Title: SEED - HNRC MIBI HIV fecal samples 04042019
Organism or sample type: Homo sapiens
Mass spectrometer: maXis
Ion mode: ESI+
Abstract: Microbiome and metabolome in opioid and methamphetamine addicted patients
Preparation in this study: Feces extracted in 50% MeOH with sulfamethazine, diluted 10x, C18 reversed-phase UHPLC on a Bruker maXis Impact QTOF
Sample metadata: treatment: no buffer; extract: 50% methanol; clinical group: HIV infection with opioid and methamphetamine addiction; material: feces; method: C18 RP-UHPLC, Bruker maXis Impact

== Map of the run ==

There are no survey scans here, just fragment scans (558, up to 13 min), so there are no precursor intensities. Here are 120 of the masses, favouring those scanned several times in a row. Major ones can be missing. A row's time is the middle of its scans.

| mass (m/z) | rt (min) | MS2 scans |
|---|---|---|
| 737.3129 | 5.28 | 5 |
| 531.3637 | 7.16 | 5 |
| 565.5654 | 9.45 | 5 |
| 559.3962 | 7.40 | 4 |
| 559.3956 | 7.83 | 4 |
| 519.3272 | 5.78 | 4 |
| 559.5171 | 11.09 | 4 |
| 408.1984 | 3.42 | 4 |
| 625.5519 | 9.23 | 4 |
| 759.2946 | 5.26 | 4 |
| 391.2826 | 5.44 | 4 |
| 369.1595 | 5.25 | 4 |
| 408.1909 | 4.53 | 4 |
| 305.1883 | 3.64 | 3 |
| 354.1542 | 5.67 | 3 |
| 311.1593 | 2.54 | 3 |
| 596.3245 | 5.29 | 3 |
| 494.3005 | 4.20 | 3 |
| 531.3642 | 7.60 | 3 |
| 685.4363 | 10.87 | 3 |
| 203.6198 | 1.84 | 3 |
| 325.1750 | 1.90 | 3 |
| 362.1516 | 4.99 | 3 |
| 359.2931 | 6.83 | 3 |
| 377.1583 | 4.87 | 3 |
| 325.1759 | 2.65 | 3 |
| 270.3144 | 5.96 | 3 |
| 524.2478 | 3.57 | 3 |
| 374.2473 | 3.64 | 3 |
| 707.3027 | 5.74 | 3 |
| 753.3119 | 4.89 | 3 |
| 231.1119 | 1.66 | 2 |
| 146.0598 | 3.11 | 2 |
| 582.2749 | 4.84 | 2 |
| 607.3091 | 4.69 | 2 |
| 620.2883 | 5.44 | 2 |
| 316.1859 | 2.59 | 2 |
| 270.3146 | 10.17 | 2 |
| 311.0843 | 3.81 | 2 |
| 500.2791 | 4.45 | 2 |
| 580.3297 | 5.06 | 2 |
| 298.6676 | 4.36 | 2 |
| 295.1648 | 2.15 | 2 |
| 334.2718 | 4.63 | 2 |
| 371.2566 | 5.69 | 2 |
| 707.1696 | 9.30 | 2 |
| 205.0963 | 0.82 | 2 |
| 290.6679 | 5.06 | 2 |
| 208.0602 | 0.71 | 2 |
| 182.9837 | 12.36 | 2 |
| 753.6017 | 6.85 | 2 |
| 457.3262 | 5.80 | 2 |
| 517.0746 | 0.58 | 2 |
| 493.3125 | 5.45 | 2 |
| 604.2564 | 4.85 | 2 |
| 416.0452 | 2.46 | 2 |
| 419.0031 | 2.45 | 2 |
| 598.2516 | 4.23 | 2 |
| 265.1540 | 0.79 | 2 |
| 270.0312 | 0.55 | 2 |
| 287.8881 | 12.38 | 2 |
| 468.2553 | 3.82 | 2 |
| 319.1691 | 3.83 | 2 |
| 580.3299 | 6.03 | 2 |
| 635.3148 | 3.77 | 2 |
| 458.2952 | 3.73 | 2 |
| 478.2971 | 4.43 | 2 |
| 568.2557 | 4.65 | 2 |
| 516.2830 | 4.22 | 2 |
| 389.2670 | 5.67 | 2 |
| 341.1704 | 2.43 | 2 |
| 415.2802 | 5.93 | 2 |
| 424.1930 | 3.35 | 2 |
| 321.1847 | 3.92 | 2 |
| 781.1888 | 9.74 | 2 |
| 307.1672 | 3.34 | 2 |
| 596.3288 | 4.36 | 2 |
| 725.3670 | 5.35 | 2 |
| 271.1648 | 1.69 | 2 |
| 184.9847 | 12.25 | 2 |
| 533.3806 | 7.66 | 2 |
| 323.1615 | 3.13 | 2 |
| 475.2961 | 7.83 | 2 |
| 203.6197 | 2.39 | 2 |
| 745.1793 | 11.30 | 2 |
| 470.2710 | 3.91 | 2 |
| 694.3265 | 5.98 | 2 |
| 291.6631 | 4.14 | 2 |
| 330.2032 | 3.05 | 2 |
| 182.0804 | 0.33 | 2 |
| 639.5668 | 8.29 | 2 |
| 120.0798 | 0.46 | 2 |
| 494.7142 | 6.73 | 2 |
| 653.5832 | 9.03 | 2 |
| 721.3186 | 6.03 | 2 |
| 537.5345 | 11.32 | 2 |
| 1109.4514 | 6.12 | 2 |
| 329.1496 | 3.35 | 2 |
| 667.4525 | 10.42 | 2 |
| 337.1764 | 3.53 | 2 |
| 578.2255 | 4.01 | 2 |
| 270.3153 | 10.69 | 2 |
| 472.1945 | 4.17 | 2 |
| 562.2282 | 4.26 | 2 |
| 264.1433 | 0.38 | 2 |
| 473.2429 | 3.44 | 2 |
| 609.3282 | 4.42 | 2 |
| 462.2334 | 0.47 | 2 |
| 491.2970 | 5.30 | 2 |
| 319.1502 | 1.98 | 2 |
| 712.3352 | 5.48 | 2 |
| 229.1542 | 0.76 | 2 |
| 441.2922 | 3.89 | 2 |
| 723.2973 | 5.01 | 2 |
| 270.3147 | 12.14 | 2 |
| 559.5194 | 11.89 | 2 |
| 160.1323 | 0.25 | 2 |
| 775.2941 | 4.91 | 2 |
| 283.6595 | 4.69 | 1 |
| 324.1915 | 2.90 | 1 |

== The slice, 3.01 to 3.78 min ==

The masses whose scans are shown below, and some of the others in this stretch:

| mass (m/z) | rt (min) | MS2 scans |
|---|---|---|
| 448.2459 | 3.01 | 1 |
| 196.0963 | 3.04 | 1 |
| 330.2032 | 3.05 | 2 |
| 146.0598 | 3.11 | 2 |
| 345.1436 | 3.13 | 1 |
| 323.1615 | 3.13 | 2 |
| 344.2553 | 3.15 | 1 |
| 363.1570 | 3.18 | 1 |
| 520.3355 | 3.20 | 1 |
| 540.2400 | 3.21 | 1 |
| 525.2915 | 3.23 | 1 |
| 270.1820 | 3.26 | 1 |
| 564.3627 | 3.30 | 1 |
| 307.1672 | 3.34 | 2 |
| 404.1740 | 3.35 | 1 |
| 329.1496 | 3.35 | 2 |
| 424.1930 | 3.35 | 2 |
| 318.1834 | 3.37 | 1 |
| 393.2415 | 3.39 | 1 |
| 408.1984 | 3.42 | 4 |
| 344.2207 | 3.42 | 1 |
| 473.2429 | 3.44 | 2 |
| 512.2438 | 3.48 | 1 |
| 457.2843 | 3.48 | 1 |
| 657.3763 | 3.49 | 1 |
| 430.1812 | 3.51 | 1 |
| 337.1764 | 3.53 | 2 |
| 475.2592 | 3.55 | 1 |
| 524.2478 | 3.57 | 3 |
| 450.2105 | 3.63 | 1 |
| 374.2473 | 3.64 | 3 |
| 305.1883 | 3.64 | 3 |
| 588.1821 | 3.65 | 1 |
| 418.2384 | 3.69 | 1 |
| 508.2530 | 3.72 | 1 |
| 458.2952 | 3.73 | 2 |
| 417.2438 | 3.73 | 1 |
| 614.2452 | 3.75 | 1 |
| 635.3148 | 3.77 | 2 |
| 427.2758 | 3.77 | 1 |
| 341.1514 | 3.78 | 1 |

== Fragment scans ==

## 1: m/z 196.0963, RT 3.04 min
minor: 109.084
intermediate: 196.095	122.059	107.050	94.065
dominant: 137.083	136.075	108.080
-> The ion is C10H14NO3+. Confidence 0.95.
Fragment ions:
  94.065: C6H8N+
  108.080: C7H10N+ loss of C3H4O3
  122.059: C7H8NO+ loss of C3H6O2
  136.075: C8H10NO+ loss of C2H4O2
  137.083: C8H11NO+•
  196.095: C10H14NO3+ precursor

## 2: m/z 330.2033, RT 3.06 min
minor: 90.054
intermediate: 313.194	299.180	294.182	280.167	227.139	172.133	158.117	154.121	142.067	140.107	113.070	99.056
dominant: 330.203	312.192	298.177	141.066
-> Losses from the precursor: H2O to 312.192, CH4O to 298.177, 2 H2O to 294.182. Fragments with one fitting formula: 158.117 C8H16NO2+, 140.107 C8H14NO+, 113.070 C5H9N2O+. No confident formula. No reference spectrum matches.

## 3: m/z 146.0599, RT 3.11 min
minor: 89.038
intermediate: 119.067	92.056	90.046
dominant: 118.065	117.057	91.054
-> The ion is C9H8NO+. Confidence 1.00.
Fragment ions:
  89.038: C7H5+ loss of C2H3NO
  91.054: C7H7+ loss of C2HNO
  117.057: C8H7N+•
  118.065: C8H8N+ loss of CO

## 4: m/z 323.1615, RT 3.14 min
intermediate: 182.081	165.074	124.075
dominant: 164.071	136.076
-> The ion is C16H23N2O5+. A better scan would help confirm this.

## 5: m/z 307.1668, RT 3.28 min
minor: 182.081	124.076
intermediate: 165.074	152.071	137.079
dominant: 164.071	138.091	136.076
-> The ion is C16H23N2O4+. Confidence 0.99.
Fragment ions:
  136.076: C8H10NO+
  138.091: C8H12NO+
  182.081: C9H12NO3+

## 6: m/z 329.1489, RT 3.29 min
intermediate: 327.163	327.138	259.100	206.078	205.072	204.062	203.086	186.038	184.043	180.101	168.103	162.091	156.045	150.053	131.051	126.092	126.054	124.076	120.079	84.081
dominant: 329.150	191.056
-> Fragments with one fitting formula: 124.076 C7H10NO+, 120.079 C8H10N+, 84.081 C5H10N+. No confident formula. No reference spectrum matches.

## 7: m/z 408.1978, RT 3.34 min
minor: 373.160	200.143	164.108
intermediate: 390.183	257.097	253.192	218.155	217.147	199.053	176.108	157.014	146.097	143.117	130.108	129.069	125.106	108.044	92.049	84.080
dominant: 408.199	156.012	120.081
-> Tentative composition C20H30N3O4S+.

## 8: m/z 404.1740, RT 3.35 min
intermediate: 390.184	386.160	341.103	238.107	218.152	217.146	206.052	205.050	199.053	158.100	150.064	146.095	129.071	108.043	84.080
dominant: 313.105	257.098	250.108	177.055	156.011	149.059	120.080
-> Losses from the precursor: H2O to 386.160. Fragments with one fitting formula: 146.095 C10H12N+, 120.080 C8H10N+, 84.080 C5H10N+. No confident formula. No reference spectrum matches.

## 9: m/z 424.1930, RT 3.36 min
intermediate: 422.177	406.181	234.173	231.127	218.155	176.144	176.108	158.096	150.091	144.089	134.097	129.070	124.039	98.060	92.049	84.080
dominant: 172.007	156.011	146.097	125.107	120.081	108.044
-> Losses from the precursor: H2O to 406.181. Fragments with one fitting formula: 129.070 C10H9+, 125.107 C7H13N2+, 124.039 C6H6NO2+, 120.081 C8H10N+, 108.044 C6H6NO+, 98.060 C5H8NO+, 92.049 C6H6N+, 84.080 C5H10N+. No confident formula. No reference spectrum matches.

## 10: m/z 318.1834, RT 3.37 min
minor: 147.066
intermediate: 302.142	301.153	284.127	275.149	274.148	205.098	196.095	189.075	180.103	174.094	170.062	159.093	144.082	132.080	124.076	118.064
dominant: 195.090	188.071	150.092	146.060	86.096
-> Fragments with one fitting formula: 132.080 C9H10N+, 118.064 C8H8N+, 86.096 C5H12N+. No confident formula. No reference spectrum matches.

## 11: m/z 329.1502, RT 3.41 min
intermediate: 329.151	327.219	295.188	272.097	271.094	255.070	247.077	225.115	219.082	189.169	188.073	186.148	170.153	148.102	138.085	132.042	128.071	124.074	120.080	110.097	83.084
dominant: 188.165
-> Fragments with one fitting formula: 120.080 C8H10N+, 83.084 C6H11+. No confident formula. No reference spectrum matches.

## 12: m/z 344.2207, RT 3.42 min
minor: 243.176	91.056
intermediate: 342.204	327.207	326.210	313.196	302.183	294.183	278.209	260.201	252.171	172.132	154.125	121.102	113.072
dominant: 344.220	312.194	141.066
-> Tentative composition C21H30NO3+. Confidence 0.55.
Fragment ions:
  172.132: C9H18NO2+
  260.201: C17H26NO+ loss of C4H4O2
  278.209: C17H28NO2+ loss of C4H2O
  294.183: C20H24NO+
  312.194: C20H26NO2+ loss of CH4O
  326.210: C21H28NO2+ loss of H2O
  344.220: C21H30NO3+ precursor

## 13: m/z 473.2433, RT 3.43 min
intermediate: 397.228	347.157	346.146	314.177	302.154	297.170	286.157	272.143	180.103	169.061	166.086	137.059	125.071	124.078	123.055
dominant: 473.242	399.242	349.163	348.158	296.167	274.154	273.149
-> Losses from the precursor: C2H2O3 to 399.242. Fragments with one fitting formula: 166.086 C9H12NO2+, 125.071 C6H9N2O+. No confident formula. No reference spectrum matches.

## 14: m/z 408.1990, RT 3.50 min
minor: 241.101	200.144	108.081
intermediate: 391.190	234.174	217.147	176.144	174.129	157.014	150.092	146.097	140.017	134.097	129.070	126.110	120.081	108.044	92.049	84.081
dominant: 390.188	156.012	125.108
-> Losses from the precursor: H2O to 390.188. Fragments with one fitting formula: 108.044 C6H6NO+, 92.049 C6H6N+, 84.081 C5H10N+. No confident formula. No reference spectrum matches.

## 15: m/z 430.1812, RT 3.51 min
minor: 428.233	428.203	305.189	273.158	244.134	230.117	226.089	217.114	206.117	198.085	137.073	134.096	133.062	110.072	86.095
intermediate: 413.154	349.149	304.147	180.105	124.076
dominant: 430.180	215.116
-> Losses from the precursor: NH3 to 413.154. Fragments with one fitting formula: 134.096 C9H12N+, 86.095 C5H12N+. No confident formula. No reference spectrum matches.

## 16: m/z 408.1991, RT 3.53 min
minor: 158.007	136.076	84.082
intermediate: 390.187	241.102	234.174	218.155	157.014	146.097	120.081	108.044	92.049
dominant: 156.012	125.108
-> Fragments with one fitting formula: 108.044 C6H6NO+, 92.049 C6H6N+. No confident formula. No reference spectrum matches.

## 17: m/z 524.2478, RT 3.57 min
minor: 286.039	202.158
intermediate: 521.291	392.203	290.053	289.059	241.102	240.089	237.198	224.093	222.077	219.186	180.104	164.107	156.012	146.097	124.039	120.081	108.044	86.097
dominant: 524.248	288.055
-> Fragments with one fitting formula: 124.039 C6H6NO2+, 108.044 C6H6NO+, 86.097 C5H12N+. No confident formula. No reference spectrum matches.

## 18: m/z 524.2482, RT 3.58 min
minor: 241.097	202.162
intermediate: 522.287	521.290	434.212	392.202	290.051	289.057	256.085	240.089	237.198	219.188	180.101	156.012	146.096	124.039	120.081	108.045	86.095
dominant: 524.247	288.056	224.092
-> Losses from the precursor: C5H8O4 to 392.202. Fragments with one fitting formula: 146.096 C10H12N+, 124.039 C6H6NO2+, 108.045 C6H6NO+, 86.095 C5H12N+. No confident formula. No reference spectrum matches.

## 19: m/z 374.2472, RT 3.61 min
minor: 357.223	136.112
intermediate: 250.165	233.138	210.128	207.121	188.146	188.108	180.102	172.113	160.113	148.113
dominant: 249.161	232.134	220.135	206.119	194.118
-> Formula candidates: C18H36N3O3S+, score 0.30. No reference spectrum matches.

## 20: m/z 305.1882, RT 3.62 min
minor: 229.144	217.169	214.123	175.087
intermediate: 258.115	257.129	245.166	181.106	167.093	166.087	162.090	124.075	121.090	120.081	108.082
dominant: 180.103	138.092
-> Losses from the precursor: C2H4O2 to 245.166. Formula candidates: C14H29N2O3S+, score 0.13. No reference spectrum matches.

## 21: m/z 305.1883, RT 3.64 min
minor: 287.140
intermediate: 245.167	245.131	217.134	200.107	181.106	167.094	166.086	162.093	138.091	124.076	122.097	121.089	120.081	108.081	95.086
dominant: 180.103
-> Losses from the precursor: C2H4O2 to 245.167. Fragments with one fitting formula: 108.081 C7H10N+, 95.086 C7H11+. Formula candidates: C14H29N2O3S+, score 0.18. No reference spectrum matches.

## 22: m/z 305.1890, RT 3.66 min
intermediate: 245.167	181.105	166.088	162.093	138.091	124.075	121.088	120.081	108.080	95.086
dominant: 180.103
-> Losses from the precursor: C2H4O2 to 245.167. Fragments with one fitting formula: 95.086 C7H11+. No confident formula. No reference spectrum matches.

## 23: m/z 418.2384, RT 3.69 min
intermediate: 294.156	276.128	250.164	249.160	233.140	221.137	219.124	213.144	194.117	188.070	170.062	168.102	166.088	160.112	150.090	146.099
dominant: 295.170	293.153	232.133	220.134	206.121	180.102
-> No confident formula. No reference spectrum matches.

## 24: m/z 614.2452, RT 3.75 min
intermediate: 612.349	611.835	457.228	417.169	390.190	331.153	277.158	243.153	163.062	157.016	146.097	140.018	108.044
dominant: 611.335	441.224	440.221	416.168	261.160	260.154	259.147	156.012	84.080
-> Fragments with one fitting formula: 84.080 C5H10N+. No confident formula. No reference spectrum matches.

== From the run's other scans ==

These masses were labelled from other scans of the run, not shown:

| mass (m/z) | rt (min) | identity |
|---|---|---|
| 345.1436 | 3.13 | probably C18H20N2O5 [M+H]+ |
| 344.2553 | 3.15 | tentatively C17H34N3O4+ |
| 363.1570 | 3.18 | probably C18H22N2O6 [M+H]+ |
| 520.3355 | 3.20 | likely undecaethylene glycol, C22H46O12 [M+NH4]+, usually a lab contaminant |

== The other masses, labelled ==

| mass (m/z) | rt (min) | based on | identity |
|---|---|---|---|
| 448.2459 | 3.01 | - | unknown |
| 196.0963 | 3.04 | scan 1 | C10H14NO3+ |
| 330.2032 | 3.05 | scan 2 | unknown |
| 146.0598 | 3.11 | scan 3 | C9H8NO+ |
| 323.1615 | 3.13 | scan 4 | probably C16H23N2O5+ |
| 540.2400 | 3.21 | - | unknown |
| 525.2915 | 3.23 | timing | probably [M+Na]+ of the molecule that gives 520.3355 (likely undecaethylene glycol), usually a lab contaminant |
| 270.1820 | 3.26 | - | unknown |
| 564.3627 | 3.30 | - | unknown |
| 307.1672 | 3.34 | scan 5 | C16H23N2O4+ |
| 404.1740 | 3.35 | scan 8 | unknown |
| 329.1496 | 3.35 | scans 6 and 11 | unknown |
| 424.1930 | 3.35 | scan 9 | unknown |
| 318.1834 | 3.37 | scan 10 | unknown |
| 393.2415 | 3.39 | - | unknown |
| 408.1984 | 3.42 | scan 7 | tentatively C20H30N3O4S+ |
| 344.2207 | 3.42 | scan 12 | tentatively C21H30NO3+ |
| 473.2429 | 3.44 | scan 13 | unknown |
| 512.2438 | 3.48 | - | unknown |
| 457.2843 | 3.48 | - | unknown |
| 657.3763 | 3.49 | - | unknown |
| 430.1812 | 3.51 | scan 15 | unknown |
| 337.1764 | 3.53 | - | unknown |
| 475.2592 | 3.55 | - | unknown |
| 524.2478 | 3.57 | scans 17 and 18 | unknown |
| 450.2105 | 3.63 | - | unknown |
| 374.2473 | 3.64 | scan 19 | unknown |
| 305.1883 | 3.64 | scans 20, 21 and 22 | unknown |
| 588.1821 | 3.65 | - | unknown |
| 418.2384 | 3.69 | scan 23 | unknown |
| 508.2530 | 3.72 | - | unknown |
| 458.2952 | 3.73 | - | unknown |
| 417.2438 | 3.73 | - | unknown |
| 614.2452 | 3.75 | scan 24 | unknown |
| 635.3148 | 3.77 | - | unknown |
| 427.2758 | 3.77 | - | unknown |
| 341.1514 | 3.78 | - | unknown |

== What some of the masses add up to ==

- At 3.20 min, 2 masses probably come from one molecule, likely undecaethylene glycol (C22H46O12), usually a lab contaminant: 520.3355 [M+NH4]+ and 525.2915 [M+Na]+.